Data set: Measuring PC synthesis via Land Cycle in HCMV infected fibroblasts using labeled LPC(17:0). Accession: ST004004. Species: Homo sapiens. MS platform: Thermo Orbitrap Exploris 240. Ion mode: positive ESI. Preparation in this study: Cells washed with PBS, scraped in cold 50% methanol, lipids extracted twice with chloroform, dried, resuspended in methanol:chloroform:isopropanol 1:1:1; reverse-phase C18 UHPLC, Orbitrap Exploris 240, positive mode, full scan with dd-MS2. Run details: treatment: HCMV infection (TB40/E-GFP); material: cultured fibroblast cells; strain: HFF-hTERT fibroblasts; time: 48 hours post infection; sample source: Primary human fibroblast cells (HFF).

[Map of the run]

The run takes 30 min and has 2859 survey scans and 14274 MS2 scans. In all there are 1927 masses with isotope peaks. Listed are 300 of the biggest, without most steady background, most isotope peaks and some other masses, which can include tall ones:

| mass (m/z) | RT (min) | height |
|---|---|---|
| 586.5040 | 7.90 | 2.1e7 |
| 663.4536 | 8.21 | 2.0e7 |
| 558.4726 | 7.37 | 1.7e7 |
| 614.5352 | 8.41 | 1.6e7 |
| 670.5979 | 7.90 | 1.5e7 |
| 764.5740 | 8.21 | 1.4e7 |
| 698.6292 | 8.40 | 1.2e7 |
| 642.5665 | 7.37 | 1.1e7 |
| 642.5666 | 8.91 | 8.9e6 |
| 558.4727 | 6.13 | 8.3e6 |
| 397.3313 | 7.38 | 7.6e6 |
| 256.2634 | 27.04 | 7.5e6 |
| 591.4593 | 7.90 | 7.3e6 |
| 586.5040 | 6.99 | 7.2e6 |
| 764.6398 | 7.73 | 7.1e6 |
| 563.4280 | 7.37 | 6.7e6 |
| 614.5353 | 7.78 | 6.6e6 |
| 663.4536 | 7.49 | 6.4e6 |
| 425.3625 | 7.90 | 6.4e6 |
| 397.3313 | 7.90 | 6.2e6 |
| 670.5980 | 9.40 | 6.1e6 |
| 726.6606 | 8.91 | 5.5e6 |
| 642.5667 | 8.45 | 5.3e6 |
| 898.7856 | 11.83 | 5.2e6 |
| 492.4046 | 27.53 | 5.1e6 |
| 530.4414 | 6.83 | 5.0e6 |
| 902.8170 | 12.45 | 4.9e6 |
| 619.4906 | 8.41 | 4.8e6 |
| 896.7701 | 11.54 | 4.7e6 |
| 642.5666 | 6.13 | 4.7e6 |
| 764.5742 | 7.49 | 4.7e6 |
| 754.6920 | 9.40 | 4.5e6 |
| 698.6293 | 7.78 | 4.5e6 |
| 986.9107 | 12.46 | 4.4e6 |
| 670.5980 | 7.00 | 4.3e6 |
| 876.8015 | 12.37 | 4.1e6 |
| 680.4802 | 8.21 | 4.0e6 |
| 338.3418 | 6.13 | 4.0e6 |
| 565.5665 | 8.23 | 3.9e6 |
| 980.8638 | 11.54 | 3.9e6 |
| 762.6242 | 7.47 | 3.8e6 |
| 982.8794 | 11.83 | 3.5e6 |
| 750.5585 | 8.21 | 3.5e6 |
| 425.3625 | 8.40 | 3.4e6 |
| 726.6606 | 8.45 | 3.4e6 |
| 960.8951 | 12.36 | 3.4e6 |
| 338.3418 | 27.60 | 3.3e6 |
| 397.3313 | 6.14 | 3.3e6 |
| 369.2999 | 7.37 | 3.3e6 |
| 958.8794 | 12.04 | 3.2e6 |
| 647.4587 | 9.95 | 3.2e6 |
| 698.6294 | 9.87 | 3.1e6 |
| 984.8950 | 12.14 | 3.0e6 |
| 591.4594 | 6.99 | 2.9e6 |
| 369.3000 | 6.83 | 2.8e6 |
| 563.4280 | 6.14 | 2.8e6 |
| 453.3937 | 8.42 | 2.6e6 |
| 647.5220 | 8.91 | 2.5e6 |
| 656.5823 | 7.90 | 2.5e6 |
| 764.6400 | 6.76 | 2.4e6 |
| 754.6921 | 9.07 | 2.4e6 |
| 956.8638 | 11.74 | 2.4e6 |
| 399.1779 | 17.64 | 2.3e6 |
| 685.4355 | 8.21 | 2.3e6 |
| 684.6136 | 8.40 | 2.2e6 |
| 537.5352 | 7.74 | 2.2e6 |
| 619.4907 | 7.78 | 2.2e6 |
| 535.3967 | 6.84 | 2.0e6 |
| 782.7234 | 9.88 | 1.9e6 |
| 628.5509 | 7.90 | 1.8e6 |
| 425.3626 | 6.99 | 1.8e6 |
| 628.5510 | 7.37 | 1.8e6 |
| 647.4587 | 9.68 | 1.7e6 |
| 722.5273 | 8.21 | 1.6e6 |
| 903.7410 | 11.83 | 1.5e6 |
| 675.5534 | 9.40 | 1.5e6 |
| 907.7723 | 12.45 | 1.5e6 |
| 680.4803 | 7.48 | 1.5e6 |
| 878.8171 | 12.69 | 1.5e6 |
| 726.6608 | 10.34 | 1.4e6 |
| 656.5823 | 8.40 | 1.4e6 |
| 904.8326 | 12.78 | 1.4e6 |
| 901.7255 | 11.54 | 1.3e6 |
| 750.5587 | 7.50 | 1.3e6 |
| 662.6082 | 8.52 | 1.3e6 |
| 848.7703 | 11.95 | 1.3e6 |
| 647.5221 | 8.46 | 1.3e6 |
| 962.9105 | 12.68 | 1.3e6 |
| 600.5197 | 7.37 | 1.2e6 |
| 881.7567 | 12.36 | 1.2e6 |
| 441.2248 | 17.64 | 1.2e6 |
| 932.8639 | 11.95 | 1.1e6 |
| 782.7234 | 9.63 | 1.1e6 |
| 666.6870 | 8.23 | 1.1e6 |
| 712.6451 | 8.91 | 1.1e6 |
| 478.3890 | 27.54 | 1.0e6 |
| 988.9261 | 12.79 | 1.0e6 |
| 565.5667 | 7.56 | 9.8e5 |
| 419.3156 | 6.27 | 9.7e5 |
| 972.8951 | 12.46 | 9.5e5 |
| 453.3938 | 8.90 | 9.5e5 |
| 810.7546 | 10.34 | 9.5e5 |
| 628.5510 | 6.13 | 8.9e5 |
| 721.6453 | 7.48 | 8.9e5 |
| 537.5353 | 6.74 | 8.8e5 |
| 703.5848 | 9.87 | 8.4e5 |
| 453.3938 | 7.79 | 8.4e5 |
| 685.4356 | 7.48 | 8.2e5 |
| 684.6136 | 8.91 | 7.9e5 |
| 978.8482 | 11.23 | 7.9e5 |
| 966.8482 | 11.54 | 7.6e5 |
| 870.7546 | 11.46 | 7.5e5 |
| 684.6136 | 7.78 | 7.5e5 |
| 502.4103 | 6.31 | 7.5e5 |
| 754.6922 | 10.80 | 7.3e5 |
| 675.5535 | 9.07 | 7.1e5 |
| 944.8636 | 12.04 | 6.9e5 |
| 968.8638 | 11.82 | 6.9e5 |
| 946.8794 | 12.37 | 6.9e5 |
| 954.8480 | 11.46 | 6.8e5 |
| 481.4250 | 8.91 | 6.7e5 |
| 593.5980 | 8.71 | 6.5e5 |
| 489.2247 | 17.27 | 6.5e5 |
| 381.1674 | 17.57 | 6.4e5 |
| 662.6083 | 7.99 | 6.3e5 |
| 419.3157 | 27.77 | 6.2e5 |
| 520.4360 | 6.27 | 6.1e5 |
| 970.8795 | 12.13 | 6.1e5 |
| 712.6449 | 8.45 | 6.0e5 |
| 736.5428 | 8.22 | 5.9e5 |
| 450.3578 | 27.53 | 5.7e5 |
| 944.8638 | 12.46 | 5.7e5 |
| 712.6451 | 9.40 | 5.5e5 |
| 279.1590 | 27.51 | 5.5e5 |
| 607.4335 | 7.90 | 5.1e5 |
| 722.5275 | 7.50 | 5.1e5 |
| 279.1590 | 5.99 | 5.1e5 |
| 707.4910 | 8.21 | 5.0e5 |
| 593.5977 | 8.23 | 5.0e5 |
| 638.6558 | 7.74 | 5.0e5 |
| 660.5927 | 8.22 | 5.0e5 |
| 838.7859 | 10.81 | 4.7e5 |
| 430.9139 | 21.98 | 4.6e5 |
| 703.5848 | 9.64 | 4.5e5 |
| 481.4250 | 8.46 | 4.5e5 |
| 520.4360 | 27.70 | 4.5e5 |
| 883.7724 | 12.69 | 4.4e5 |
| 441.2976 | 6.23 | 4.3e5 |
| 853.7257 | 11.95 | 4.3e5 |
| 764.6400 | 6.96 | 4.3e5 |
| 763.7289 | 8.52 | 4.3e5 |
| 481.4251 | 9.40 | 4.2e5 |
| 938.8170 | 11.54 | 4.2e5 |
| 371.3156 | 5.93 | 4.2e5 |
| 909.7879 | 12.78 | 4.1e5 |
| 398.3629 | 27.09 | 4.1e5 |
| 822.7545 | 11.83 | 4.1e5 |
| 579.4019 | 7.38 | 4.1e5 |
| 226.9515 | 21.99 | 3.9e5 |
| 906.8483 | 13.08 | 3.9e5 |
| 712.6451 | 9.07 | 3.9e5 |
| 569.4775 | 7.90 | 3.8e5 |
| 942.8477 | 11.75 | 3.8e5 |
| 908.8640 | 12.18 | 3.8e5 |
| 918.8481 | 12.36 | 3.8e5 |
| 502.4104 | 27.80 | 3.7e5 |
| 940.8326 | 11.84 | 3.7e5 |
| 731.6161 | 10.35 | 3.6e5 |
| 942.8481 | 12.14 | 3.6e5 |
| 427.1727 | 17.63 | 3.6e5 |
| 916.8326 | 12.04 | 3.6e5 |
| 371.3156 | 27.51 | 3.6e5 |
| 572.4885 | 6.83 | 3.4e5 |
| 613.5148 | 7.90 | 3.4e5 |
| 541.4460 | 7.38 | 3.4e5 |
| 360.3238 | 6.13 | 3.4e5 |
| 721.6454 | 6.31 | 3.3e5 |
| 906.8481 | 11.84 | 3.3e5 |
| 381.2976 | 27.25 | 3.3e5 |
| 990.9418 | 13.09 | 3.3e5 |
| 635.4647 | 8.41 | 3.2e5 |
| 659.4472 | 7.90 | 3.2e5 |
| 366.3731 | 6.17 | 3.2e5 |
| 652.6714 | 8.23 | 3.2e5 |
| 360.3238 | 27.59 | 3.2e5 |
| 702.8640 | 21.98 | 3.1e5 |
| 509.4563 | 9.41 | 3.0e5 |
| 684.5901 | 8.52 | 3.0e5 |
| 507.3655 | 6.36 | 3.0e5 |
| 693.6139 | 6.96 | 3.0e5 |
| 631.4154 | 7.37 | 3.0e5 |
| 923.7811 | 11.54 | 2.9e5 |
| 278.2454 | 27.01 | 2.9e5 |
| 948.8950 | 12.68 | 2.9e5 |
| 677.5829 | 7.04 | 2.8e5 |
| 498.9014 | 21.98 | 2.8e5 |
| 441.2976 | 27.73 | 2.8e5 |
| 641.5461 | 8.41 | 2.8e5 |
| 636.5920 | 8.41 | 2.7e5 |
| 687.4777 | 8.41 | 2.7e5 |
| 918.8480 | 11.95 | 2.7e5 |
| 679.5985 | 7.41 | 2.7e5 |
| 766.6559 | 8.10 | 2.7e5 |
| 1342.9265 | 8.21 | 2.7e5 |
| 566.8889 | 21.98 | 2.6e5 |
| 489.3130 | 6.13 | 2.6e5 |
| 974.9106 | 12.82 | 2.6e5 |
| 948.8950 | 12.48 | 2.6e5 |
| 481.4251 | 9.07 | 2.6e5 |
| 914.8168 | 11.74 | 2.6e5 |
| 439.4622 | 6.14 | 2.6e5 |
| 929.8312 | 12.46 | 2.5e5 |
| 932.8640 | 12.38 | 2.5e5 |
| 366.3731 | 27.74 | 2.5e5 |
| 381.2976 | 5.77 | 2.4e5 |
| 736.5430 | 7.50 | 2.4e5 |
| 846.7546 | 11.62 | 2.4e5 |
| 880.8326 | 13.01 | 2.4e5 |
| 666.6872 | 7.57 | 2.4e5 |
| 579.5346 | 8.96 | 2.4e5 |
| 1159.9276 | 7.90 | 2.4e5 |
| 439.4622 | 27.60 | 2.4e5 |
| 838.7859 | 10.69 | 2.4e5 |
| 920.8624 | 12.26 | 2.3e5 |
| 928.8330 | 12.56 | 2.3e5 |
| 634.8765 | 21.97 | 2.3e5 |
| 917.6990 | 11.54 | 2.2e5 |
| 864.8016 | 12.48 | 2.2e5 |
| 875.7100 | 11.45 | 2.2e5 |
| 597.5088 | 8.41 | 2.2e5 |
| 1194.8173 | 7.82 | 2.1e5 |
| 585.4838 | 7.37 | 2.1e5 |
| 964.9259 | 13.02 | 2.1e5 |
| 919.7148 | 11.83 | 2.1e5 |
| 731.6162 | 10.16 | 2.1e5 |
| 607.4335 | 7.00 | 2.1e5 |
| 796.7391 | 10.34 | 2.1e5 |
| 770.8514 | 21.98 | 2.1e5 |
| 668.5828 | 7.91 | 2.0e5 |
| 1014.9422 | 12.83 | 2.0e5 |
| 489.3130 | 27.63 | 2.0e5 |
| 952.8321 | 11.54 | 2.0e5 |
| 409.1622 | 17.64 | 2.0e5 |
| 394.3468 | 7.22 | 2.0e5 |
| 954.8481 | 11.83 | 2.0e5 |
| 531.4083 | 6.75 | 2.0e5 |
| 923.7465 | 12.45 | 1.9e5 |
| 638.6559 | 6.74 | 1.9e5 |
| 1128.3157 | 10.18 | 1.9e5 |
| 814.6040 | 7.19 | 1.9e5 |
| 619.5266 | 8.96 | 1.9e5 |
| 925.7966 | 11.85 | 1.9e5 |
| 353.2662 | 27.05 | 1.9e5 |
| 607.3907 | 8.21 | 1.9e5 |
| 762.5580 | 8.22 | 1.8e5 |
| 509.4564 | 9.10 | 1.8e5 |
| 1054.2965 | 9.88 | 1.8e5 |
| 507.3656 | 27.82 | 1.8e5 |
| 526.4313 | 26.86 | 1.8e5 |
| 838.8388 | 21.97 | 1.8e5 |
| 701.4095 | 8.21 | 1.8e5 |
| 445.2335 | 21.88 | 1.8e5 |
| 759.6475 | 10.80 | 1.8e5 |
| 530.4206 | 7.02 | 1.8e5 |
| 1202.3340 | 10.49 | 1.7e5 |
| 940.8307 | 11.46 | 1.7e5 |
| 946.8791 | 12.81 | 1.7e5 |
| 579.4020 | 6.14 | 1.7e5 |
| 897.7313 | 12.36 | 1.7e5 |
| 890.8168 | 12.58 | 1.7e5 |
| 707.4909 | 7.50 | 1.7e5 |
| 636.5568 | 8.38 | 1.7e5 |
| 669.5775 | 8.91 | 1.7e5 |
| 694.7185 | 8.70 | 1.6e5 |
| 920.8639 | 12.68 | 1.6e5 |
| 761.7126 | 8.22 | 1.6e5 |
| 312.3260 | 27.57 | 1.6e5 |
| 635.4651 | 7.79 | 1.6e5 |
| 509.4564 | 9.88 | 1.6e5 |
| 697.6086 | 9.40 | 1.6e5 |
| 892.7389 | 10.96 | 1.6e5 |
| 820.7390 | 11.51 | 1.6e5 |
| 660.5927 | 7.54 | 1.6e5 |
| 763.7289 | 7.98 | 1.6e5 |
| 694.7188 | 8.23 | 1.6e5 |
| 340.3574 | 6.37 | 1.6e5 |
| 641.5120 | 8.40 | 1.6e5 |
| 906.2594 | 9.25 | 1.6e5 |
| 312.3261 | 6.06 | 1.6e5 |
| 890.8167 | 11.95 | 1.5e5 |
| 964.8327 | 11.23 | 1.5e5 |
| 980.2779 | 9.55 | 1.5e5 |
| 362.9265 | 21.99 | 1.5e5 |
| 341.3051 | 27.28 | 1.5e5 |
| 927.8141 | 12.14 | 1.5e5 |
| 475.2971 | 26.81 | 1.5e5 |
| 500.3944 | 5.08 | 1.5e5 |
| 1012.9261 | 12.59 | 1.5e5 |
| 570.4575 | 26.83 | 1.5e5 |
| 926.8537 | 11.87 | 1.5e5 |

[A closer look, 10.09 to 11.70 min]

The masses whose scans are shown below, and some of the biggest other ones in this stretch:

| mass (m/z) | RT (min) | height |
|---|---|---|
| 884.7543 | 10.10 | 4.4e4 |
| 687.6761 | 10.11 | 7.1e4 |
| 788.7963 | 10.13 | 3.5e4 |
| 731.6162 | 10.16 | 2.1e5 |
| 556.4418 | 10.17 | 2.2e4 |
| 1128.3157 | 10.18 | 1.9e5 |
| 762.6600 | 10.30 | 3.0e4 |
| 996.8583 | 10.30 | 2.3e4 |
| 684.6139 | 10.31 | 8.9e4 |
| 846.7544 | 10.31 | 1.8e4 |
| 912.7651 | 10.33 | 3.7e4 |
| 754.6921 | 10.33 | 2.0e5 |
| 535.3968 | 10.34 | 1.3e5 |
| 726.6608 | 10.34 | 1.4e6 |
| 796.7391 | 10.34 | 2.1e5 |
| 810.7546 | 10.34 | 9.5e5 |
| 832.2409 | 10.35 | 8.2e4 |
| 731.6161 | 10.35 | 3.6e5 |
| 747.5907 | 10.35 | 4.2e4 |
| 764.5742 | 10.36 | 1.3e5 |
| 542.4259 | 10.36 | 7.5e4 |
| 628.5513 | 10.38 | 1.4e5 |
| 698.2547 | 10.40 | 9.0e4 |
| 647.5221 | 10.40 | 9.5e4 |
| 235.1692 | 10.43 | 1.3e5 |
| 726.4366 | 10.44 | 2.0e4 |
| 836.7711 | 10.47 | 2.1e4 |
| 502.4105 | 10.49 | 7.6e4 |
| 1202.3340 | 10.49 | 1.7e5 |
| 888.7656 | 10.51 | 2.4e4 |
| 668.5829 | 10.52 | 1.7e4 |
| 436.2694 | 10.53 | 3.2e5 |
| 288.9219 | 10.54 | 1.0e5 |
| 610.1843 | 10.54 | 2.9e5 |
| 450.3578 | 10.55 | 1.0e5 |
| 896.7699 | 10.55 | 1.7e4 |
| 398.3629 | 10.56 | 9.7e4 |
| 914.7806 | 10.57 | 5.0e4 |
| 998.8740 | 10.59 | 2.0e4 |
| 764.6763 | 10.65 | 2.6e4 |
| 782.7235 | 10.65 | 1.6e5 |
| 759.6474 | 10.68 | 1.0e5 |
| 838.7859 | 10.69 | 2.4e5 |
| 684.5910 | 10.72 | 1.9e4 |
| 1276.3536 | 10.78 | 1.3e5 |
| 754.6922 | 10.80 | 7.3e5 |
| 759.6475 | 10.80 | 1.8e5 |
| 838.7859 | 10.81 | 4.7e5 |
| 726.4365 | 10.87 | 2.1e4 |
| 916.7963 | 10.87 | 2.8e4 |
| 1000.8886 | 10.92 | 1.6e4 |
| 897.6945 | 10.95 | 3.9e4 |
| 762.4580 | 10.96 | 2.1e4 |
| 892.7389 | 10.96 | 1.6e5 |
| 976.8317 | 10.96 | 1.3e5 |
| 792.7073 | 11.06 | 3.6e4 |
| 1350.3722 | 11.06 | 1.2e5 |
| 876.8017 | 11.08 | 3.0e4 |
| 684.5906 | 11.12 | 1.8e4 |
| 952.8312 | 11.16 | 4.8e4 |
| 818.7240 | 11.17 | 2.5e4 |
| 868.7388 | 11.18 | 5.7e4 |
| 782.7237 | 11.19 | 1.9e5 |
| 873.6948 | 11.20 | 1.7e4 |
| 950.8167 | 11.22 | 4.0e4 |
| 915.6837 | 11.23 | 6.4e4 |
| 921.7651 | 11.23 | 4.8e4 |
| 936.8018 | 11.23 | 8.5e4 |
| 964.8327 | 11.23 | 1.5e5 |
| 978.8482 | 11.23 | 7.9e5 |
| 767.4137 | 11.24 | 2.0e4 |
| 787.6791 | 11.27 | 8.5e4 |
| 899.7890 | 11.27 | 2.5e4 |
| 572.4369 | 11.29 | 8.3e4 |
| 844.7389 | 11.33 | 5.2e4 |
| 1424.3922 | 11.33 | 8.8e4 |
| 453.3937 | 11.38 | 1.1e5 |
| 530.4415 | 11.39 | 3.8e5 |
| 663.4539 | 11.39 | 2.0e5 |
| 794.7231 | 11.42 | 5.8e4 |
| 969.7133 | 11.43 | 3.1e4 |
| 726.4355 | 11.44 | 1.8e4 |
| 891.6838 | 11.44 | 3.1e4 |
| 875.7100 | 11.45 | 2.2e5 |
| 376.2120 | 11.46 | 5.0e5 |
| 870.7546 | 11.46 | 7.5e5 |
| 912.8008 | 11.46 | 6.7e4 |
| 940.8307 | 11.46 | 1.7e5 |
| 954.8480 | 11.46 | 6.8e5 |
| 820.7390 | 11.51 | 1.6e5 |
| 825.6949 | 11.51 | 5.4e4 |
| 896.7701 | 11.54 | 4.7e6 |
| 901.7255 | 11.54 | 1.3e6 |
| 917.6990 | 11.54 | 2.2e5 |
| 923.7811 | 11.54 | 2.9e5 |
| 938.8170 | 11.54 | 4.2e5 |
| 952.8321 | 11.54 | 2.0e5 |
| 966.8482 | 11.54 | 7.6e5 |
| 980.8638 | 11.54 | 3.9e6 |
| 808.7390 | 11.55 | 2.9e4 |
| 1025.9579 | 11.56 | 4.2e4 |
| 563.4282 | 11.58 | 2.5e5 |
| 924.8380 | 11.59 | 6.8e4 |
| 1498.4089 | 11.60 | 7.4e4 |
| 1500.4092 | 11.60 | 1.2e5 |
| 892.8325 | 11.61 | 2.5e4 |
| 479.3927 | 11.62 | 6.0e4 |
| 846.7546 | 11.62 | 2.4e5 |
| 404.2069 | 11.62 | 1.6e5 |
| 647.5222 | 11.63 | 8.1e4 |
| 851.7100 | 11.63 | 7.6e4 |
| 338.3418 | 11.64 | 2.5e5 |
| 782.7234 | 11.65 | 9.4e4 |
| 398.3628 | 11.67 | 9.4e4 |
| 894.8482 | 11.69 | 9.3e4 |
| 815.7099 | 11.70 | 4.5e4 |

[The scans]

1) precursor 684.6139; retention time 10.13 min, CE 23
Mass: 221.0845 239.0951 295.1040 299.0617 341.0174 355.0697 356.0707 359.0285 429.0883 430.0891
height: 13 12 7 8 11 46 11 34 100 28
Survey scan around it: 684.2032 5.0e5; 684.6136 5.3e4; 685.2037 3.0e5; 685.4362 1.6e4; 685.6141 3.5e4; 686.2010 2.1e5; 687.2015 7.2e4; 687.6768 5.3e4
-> Likely siloxane background ion. (p = 0.95) The spectrum may be mixed.

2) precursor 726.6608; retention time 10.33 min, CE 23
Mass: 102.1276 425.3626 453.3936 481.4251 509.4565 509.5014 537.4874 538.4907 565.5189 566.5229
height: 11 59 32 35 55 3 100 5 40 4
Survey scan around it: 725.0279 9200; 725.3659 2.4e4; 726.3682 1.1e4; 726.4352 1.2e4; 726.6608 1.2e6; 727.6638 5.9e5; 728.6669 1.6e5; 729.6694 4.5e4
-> Ion formula C44H88NO6+; adduct and structure open. (p = 0.99). Class: Glycerolipids.
Annotated peaks: 425.3626 C26H49O4+ | 453.3936 C28H53O4+ | 481.4251 C30H57O4+ | 509.4565 C32H61O4+ | 537.4874 C34H65O4+ | 565.5189 C36H69O4+

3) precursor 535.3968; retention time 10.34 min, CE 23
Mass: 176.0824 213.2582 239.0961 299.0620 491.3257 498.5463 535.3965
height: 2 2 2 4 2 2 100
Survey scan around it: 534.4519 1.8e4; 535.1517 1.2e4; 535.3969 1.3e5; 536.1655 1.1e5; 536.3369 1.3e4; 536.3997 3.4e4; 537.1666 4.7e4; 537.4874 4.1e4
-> Tentative composition C30H56NaO6+. This ion alone may not settle the call.

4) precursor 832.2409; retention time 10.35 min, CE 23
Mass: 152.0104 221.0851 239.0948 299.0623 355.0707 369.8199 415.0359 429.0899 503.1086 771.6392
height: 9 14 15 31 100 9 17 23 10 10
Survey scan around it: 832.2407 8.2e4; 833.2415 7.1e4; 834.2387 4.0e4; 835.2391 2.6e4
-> Likely siloxane background ion. (p = 0.95)

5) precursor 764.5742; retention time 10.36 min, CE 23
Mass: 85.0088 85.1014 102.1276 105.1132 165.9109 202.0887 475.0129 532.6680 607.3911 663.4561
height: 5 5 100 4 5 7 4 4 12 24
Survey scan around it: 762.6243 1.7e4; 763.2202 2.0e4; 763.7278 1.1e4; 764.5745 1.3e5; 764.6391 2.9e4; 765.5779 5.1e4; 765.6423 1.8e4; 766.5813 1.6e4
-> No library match. No formula scored well.

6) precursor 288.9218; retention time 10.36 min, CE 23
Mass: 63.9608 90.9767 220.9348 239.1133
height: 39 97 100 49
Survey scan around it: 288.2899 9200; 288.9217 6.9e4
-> Likely inorganic or metal-containing ion. (p = 0.65)

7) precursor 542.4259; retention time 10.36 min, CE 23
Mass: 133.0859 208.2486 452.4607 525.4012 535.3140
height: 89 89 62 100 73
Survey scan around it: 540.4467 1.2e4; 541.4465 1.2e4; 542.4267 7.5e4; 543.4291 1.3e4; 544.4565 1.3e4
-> Ion formula C27H60NO9+; adduct and structure open. A better scan would help confirm this. Some main peaks are unassigned, so the spectrum may be mixed.

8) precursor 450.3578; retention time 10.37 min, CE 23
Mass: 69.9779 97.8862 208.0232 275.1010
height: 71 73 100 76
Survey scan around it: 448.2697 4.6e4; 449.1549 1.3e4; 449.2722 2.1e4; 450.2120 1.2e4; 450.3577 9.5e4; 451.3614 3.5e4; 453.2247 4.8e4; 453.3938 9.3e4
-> Tentative composition C27H48NO4+. A better scan would help confirm this. Some main peaks are unassigned, so the spectrum may be mixed.

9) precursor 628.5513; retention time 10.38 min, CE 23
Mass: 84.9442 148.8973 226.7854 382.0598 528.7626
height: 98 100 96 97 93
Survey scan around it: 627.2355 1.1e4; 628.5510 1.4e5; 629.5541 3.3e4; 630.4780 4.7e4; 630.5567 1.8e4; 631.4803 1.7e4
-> Likely inorganic or metal-containing ion. (p = 0.65)

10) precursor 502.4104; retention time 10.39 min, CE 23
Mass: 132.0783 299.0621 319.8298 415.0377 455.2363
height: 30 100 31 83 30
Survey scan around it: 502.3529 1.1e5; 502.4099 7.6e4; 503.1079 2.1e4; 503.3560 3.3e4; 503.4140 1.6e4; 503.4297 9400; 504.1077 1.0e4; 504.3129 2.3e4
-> Likely siloxane background ion. A better scan would help confirm this. (p = 0.93) The spectrum may be mixed.

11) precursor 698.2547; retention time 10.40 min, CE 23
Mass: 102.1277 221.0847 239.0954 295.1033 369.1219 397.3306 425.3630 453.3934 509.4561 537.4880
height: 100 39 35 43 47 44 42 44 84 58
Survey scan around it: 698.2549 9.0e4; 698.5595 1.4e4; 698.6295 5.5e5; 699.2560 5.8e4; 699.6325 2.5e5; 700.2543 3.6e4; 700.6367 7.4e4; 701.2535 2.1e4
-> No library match. No formula scored well. The spectrum may be mixed.

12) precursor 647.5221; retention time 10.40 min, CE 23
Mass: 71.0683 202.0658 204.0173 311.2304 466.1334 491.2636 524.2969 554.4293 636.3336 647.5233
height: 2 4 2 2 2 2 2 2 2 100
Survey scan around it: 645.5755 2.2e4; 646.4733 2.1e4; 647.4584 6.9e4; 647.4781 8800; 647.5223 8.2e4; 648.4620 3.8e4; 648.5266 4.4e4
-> Ion formula C38H72NaO6+; adduct and structure open. This ion alone may not settle the call.

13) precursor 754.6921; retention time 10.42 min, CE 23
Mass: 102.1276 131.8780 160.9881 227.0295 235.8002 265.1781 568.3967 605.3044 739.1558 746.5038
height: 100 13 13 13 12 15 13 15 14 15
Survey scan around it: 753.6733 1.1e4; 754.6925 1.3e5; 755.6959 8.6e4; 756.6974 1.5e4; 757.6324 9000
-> Tentative composition C46H92NO6+.

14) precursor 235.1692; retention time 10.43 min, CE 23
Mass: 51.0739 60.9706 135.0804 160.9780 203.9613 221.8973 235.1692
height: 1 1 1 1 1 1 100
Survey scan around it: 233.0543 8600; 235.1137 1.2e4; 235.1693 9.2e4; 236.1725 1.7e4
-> Ion formula C15H23O2+; adduct and structure open. A better scan would help confirm this.

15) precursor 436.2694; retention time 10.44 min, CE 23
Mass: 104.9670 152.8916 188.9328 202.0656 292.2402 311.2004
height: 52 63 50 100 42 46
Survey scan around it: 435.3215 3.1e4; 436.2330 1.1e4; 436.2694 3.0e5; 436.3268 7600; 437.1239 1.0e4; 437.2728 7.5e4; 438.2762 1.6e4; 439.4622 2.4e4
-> Tentative composition C24H38NO6+. A better scan would help confirm this. (p = 0.82).
Annotated peaks: 202.0656 C15H8N+ | 292.2402 C19H32O2+• | 311.2004 C21H27O2+

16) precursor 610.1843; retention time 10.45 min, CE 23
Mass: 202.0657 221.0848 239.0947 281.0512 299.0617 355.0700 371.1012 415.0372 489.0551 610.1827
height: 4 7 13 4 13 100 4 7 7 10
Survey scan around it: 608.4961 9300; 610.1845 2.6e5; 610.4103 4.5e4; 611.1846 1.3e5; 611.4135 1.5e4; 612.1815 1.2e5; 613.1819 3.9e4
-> Likely siloxane background ion. (p = 0.95)

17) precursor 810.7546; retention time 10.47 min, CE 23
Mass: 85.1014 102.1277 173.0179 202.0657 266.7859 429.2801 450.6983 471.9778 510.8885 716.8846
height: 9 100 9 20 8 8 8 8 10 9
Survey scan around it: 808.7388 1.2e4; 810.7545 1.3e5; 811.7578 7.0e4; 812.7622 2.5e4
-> Tentative composition C50H100NO6+. (p = 0.84).
Annotated peaks: 85.1014 C6H13+

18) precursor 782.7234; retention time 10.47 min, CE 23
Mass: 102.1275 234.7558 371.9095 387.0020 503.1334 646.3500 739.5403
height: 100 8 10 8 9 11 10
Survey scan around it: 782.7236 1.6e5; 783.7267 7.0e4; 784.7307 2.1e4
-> Tentative composition C48H96NO6+. (p = 0.81)

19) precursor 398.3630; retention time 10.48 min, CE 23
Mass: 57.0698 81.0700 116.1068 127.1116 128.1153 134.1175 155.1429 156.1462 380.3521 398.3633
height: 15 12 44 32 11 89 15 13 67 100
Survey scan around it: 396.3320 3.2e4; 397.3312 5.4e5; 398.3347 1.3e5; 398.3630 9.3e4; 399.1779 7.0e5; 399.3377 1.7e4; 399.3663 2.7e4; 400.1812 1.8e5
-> Tentatively the lipid FA 18:1 amide of diisopropanolamine (C24H47NO3, [M+H]+). (p = 0.58) The spectrum may be mixed.
Annotated peaks: 57.0698 C4H9+ | 81.0700 C6H9+ | 116.1068 C6H14NO+ | 127.1116 C8H15O+ | 134.1175 C6H16NO2+ | 155.1429 C10H19O+ | 380.3521 C24H46NO2+ (loss of H2O) | 398.3633 C24H48NO3+ (precursor)

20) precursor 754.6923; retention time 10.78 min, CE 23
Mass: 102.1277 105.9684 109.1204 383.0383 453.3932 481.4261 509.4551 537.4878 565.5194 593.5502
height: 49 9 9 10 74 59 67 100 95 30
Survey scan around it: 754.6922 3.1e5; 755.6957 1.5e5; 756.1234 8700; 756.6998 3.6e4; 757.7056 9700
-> Ion formula C46H92NO6+; adduct and structure open. (p = 0.99). Class: Glycerolipids.
Annotated peaks: 453.3932 C28H53O4+ | 481.4261 C30H57O4+ | 509.4551 C32H61O4+ | 537.4878 C34H65O4+ | 565.5194 C36H69O4+ | 593.5502 C38H73O4+

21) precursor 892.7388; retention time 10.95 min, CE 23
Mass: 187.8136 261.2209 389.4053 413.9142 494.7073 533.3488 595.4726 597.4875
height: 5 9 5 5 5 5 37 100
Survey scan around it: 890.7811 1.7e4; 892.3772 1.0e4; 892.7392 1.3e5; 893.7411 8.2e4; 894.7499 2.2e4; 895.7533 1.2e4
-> Level 3: TG 54:8 | C57H94O6 | [M+NH4]+.
Annotated peaks: 261.2209 C18H29O+ | 595.4726 C39H63O4+ | 597.4875 C39H65O4+

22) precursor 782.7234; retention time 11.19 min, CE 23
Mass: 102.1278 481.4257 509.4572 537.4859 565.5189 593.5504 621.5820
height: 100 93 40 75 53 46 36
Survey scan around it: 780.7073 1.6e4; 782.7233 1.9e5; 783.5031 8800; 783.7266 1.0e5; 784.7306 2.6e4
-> Ion formula C48H96NO6+; adduct and structure open. (p = 1.00). Class: Glycerolipids.
Annotated peaks: 481.4257 C30H57O4+ | 509.4572 C32H61O4+ | 565.5189 C36H69O4+ | 593.5504 C38H73O4+ | 621.5820 C40H77O4+

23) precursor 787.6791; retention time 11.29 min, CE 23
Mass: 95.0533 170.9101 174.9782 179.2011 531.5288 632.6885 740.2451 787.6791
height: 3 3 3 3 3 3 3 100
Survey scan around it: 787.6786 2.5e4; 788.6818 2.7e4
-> Ion formula C48H92NaO6+; adduct and structure open. This ion alone may not settle the call.

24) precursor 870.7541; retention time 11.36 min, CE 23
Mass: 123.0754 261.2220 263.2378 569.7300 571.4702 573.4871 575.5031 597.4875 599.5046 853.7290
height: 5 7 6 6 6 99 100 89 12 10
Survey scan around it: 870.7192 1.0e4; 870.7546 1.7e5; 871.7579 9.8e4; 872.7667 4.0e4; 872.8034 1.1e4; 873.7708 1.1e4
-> Lipid: TG 52:5 (C55H96O6, [M+NH4]+). Sum composition; the individual chains are not resolved.
Annotated peaks: 261.2220 C18H29O+ | 263.2378 C18H31O+ | 571.4702 C37H63O4+ | 573.4871 C37H65O4+ | 575.5031 C37H67O4+ | 597.4875 C39H65O4+ | 599.5046 C39H67O4+ | 853.7290 C55H97O6+ (loss of NH3)

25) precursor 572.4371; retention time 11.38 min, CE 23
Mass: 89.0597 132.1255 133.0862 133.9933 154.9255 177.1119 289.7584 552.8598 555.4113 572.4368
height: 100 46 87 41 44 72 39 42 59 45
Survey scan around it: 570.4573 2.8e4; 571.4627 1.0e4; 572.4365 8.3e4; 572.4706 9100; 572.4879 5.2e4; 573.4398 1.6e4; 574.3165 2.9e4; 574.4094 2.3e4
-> Ion formula C28H62NO10+; adduct and structure open. A better scan would help confirm this.

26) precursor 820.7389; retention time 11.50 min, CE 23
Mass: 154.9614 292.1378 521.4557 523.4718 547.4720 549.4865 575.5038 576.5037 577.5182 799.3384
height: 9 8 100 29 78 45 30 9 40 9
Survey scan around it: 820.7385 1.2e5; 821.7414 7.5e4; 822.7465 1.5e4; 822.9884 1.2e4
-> Level 3: TG 48:2 | C51H94O6 | [M+NH4]+.
Annotated peaks: 521.4557 C33H61O4+ | 523.4718 C33H63O4+ | 547.4720 C35H63O4+ | 549.4865 C35H65O4+ | 575.5038 C37H67O4+ | 577.5182 C37H69O4+

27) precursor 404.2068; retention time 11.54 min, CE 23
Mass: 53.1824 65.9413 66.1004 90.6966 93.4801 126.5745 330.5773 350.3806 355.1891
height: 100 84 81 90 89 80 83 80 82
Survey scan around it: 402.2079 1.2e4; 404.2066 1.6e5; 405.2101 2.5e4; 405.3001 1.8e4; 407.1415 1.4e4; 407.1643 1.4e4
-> Tentative composition C22H30NO6+. A better scan would help confirm this. Some main peaks are unassigned, so the spectrum may be mixed.

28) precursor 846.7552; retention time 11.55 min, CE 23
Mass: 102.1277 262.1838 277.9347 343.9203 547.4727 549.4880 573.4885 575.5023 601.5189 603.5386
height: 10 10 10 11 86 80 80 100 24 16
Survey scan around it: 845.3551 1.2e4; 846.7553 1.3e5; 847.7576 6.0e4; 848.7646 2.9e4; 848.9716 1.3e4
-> Ion formula C53H100NO6+; adduct and structure open. (p = 1.00). Class: Glycerolipids.
Annotated peaks: 547.4727 C35H63O4+ | 549.4880 C35H65O4+ | 573.4885 C37H65O4+ | 575.5023 C37H67O4+ | 601.5189 C39H69O4+

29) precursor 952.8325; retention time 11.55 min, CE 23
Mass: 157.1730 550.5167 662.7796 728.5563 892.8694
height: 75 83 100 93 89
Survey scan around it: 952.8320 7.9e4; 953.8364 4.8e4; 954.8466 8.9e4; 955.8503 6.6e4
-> Tentative composition C61H110NO6+. Some main peaks are unassigned, so the spectrum may be mixed.

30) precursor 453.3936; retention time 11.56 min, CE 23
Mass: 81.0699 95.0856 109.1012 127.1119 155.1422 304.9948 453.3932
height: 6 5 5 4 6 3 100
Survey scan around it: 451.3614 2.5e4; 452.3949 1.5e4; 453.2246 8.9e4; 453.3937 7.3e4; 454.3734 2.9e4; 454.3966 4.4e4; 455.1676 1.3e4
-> Tentative composition C28H53O4+. (p = 0.89) The spectrum may be mixed.
Annotated peaks: 81.0699 C6H9+ | 95.0856 C7H11+ | 109.1012 C8H13+ | 127.1119 C8H15O+ | 155.1422 C10H19O+ | 453.3932 C28H53O4+ (precursor)

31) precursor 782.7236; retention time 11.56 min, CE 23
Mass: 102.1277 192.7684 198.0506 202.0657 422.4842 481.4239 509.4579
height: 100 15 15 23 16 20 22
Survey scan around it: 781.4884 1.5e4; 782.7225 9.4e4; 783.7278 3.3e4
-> Tentative composition C48H96NO6+. (p = 0.80).
Annotated peaks: 481.4239 C30H57O4+

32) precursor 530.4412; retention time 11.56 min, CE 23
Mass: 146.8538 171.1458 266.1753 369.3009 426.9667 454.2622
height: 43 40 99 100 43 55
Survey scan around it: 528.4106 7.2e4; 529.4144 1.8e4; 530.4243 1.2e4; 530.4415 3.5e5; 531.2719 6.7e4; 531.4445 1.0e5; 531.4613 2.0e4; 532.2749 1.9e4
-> Tentative composition C30H60NO6+. A better scan would help confirm this.

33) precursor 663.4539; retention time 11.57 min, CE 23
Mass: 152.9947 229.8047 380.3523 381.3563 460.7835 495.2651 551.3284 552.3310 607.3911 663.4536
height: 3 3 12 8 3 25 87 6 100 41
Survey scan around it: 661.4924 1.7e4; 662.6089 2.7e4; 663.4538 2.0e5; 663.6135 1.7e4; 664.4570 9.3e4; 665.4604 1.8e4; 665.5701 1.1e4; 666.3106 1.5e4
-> Likely Tris(2,4-di-tert-butylphenyl)phosphate, CC(C)(C)c1ccc(OP(=O)(Oc2ccc(C(C)(C)C)cc2C(C)(C)C)Oc2ccc(C(C)(C)C)cc2C(C)(C)C)c(C(C)(C)C)c1 (C42H63O4P, [M+H]+). (p = 0.78). Class: Organic phosphoric acids and derivatives.
Annotated peaks: 495.2651 C30H40O4P+ | 551.3284 C34H48O4P+ | 607.3911 C38H56O4P+ (loss of C4H8) | 663.4536 C42H64O4P+ (precursor)
Structure candidates for C42H63O4P [M+H]+, most likely first: Tris(2,4-di-tert-butylphenyl)phosphate, CC(C)(C)c1ccc(OP(=O)(Oc2ccc(C(C)(C)C)cc2C(C)(C)C)Oc2ccc(C(C)(C)C)cc2C(C)(C)C)c(C(C)(C)C)c1 0.78 | something else 0.22

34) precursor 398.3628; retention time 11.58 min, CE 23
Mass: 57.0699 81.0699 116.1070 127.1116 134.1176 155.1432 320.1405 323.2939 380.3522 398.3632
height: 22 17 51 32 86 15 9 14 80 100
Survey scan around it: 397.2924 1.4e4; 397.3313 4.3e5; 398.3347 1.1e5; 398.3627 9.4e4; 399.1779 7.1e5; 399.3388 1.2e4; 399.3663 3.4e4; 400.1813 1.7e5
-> Tentatively the lipid FA 18:1 amide of diisopropanolamine (C24H47NO3, [M+H]+). (p = 0.59) The spectrum may be mixed.
Annotated peaks: 57.0699 C4H9+ | 81.0699 C6H9+ | 116.1070 C6H14NO+ | 127.1116 C8H15O+ | 134.1176 C6H16NO2+ | 155.1432 C10H19O+ | 323.2939 C21H39O2+ (loss of C3H9NO) | 380.3522 C24H46NO2+ (loss of H2O) | 398.3632 C24H48NO3+ (precursor)

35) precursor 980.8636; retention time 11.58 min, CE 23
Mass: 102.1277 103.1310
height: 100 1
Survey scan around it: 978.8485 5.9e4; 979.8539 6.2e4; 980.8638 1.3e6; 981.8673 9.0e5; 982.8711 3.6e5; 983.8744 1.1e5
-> Tentative composition C63H114NO6+. (p = 0.57)

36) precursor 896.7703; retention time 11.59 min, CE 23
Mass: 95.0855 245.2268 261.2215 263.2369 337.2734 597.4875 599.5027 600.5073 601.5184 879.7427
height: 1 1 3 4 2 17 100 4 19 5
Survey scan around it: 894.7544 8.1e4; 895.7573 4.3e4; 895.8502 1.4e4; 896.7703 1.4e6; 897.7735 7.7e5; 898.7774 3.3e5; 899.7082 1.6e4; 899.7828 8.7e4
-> [M+NH4]+ of TG 54:6, C57H98O6 (rule-based lipid annotation).
Annotated peaks: 597.4875 C39H65O4+ | 599.5027 C39H67O4+ | 601.5184 C39H69O4+ | 879.7427 C57H99O6+ (loss of NH3)

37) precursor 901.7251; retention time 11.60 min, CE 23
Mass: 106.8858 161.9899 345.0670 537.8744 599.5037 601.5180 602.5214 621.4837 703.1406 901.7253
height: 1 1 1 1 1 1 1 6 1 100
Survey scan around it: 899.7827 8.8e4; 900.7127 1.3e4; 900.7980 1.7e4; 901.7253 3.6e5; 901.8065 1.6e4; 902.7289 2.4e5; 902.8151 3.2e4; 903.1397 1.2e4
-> Elutes with scan 36, and together they fit one molecule, C57H98O6, as [M+NH4]+ there and [M+Na]+ here. So this ion is probably C57H98NaO6+.
Annotated peaks: 599.5037 C39H67O4+ | 621.4837 C39H66NaO4+ | 901.7253 C57H98NaO6+ (precursor)

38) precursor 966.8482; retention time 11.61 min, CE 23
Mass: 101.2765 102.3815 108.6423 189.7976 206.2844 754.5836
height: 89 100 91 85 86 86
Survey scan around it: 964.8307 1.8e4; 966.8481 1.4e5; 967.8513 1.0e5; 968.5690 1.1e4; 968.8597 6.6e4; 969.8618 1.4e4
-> Tentative composition C62H112NO6+. A better scan would help confirm this. Some main peaks are unassigned, so the spectrum may be mixed.

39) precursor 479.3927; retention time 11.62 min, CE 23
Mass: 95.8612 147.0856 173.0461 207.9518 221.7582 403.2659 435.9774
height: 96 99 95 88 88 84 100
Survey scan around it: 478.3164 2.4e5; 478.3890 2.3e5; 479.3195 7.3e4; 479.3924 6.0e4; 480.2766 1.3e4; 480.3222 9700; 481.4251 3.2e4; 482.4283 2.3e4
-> Tentative composition C29H52NO4+. The selected precursor is its M+1 isotope peak. The spectrum may be mixed.

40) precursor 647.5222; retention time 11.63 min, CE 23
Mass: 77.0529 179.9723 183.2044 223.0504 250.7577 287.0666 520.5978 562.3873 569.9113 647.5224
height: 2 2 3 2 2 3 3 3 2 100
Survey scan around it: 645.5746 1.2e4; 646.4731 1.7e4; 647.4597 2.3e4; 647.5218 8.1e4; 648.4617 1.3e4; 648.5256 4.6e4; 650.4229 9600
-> Ion formula C38H72NaO6+; adduct and structure open. This ion alone may not settle the call.

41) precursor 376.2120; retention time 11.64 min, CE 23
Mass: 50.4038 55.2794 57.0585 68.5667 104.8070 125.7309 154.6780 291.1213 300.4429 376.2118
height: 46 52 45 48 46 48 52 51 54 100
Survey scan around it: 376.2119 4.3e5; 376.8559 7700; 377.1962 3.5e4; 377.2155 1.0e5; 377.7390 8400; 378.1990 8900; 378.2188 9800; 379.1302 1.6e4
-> Tentative composition C21H30NO5+. A better scan would help confirm this. Some main peaks are unassigned, so the spectrum may be mixed.

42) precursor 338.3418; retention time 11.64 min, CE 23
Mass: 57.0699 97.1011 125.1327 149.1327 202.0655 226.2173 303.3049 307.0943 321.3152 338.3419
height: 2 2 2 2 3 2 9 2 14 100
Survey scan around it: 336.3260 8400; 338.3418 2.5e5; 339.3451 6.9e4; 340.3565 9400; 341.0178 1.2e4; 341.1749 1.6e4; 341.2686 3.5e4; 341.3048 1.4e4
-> Likely the lipid FA 22:1 amide (C22H43NO, [M+H]+). (p = 0.72).
Annotated peaks: 57.0699 C4H9+ | 97.1011 C7H13+ | 125.1327 C9H17+ | 149.1327 C11H17+ | 226.2173 C14H28NO+ | 303.3049 C22H39+ (loss of H2O + NH3) | 321.3152 C22H41O+ (loss of NH3) | 338.3419 C22H44NO+ (precursor)

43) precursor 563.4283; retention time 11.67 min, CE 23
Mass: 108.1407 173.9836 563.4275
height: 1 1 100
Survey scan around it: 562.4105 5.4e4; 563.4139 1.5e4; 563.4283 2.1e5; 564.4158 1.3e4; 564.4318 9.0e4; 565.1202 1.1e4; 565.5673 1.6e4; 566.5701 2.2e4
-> Ion formula C32H60NaO6+; adduct and structure open. This ion alone may not settle the call.

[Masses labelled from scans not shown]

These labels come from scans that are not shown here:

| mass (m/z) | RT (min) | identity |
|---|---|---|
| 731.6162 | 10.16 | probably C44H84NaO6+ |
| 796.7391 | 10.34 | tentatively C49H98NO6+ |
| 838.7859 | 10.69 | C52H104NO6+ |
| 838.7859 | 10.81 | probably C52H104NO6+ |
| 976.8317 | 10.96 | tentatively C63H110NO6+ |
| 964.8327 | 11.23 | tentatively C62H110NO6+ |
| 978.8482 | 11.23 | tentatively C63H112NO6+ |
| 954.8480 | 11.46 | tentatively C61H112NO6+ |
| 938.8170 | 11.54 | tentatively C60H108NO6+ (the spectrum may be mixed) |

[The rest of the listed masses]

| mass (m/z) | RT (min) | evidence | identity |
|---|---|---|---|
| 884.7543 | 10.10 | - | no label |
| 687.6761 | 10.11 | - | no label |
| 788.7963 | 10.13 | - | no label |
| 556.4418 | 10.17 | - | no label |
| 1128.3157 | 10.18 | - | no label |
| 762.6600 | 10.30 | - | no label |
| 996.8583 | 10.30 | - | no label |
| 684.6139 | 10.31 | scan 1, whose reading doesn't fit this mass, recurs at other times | no label (perhaps background, or a peak's tail) |
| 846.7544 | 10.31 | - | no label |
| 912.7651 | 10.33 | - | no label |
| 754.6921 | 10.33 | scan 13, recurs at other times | tentatively C46H92NO6+ (perhaps background, or a peak's tail) |
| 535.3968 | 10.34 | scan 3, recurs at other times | tentatively C30H56NaO6+ (perhaps background, or a peak's tail) |
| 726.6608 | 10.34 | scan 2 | C44H88NO6+, which with 731.6161 and 747.5907 fits [M+NH4]+ of C44H84O6 |
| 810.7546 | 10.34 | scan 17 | tentatively C50H100NO6+ |
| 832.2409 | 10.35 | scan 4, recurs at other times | probably a siloxane background ion (perhaps background, or a peak's tail) |
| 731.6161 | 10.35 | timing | probably [M+Na]+ of the molecule that gives 726.6608 (C44H84O6) |
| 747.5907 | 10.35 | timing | probably [M+K]+ of the molecule that gives 726.6608 (C44H84O6) |
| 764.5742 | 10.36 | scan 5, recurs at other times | no label (perhaps background, or a peak's tail) |
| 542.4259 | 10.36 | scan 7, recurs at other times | probably C27H60NO9+ (the spectrum may be mixed) (perhaps background, or a peak's tail) |
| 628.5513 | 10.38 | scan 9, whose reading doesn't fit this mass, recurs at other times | no label (perhaps background, or a peak's tail) |
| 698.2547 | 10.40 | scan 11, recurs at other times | no label (perhaps background, or a peak's tail) |
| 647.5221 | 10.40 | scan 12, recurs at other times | probably C38H72NaO6+ (perhaps background, or a peak's tail) |
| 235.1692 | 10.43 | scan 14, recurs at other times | probably C15H23O2+ (perhaps background, or a peak's tail) |
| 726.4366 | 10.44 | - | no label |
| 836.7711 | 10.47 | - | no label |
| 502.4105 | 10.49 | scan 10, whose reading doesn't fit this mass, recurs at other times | no label (perhaps background, or a peak's tail) |
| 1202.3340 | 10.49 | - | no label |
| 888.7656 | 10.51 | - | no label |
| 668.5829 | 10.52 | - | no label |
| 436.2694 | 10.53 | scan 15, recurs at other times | tentatively C24H38NO6+ (perhaps background, or a peak's tail) |
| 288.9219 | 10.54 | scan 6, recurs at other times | probably an inorganic or metal-containing ion (perhaps background, or a peak's tail) |
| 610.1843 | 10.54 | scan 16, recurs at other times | probably a siloxane background ion (perhaps background, or a peak's tail) |
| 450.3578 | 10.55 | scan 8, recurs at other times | tentatively C27H48NO4+ (the spectrum may be mixed) (perhaps background, or a peak's tail) |
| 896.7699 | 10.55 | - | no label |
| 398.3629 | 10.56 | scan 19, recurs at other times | tentatively FA 18:1 amide of diisopropanolamine, C24H47NO3 [M+H]+ (the spectrum may be mixed), usually a lab contaminant (perhaps background, or a peak's tail) |
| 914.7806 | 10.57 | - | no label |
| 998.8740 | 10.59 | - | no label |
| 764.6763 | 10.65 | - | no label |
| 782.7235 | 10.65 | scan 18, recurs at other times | tentatively C48H96NO6+ (perhaps background, or a peak's tail) |
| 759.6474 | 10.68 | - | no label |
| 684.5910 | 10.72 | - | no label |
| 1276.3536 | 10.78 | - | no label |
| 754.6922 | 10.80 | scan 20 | C46H92NO6+ |
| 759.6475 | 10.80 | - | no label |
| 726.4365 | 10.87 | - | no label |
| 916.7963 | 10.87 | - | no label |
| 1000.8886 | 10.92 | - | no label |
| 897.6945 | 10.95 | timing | probably [M+Na]+ of the molecule that gives 892.7389 (TG 54:8) |
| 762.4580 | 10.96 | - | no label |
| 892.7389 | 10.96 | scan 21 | TG 54:8, C57H94O6 [M+NH4]+ |
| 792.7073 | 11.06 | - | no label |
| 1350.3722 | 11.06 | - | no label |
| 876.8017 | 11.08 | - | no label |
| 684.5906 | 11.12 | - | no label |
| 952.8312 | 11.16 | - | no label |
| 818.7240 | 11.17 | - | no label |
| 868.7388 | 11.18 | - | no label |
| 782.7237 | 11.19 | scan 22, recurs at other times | C48H96NO6+ (perhaps background, or a peak's tail) |
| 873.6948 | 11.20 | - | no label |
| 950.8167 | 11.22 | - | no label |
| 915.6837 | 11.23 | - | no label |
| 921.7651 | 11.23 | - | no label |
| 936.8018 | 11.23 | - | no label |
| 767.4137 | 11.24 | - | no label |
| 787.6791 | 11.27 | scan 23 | probably C48H92NaO6+ |
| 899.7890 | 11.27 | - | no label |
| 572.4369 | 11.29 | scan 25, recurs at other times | probably C28H62NO10+ (perhaps background, or a peak's tail) |
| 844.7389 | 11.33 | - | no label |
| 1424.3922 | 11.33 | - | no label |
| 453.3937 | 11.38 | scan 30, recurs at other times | tentatively C28H53O4+ (the spectrum may be mixed) (perhaps background, or a peak's tail) |
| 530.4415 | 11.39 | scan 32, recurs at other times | tentatively C30H60NO6+ (perhaps background, or a peak's tail) |
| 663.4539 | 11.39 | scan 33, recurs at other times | likely Tris(2,4-di-tert-butylphenyl)phosphate, C42H63O4P [M+H]+, usually a lab contaminant (perhaps background, or a peak's tail) |
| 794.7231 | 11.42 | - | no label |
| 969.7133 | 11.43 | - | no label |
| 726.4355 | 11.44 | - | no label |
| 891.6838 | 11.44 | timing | probably [M+K]+ of the molecule that gives 870.7546 (TG 52:5) |
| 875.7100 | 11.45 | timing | probably [M+Na]+ of the molecule that gives 870.7546 (TG 52:5) |
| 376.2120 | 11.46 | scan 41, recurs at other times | tentatively C21H30NO5+ (the spectrum may be mixed) (perhaps background, or a peak's tail) |
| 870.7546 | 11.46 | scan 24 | TG 52:5, C55H96O6 [M+NH4]+ |
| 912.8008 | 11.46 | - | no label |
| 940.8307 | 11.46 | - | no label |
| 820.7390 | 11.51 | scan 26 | TG 48:2, C51H94O6 [M+NH4]+ |
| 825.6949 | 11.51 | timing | probably [M+Na]+ of the molecule that gives 820.7390 (TG 48:2) |
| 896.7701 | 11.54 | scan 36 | TG 54:6, C57H98O6 [M+NH4]+ |
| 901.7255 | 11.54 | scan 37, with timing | probably [M+Na]+ of the molecule that gives 896.7701 (TG 54:6) |
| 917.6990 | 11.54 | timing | probably [M+K]+ of the molecule that gives 896.7701 (TG 54:6) |
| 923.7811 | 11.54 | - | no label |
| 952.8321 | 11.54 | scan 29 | tentatively C61H110NO6+ (the spectrum may be mixed) |
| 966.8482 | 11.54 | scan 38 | tentatively C62H112NO6+ (the spectrum may be mixed) |
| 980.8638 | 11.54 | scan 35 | tentatively C63H114NO6+ |
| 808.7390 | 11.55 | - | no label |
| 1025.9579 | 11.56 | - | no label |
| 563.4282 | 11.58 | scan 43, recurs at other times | probably C32H60NaO6+ (perhaps background, or a peak's tail) |
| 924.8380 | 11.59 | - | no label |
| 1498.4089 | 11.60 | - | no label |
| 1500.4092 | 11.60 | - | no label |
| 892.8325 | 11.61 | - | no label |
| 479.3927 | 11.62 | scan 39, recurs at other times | perhaps an isotope peak of C29H52NO4+ (perhaps background, or a peak's tail) |
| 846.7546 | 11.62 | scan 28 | C53H100NO6+ |
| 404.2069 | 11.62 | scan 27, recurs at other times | tentatively C22H30NO6+ (the spectrum may be mixed) (perhaps background, or a peak's tail) |
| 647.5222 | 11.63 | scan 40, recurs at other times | probably C38H72NaO6+ (perhaps background, or a peak's tail) |
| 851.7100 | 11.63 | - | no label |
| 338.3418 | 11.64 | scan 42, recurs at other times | likely FA 22:1 amide, C22H43NO [M+H]+, usually a lab contaminant (perhaps background, or a peak's tail) |
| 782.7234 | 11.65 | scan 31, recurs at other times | tentatively C48H96NO6+ (perhaps background, or a peak's tail) |
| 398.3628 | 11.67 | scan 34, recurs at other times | tentatively FA 18:1 amide of diisopropanolamine, C24H47NO3 [M+H]+ (the spectrum may be mixed), usually a lab contaminant (perhaps background, or a peak's tail) |
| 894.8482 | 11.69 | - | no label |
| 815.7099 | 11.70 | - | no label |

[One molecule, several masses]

- At 10.34 min, 3 masses probably come from one molecule, C44H84O6: 726.6608 [M+NH4]+, 731.6161 [M+Na]+ and 747.5907 [M+K]+.
- At 10.96 min, 2 masses probably come from one molecule, TG 54:8 (C57H94O6): 892.7389 [M+NH4]+ and 897.6945 [M+Na]+.
- At 11.46 min, 3 masses probably come from one molecule, TG 52:5 (C55H96O6): 870.7546 [M+NH4]+, 875.7100 [M+Na]+ and 891.6838 [M+K]+.
- At 11.51 min, 2 masses probably come from one molecule, TG 48:2 (C51H94O6): 820.7390 [M+NH4]+ and 825.6949 [M+Na]+.
- At 11.54 min, 3 masses probably come from one molecule, TG 54:6 (C57H98O6): 896.7701 [M+NH4]+, 901.7255 [M+Na]+ and 917.6990 [M+K]+.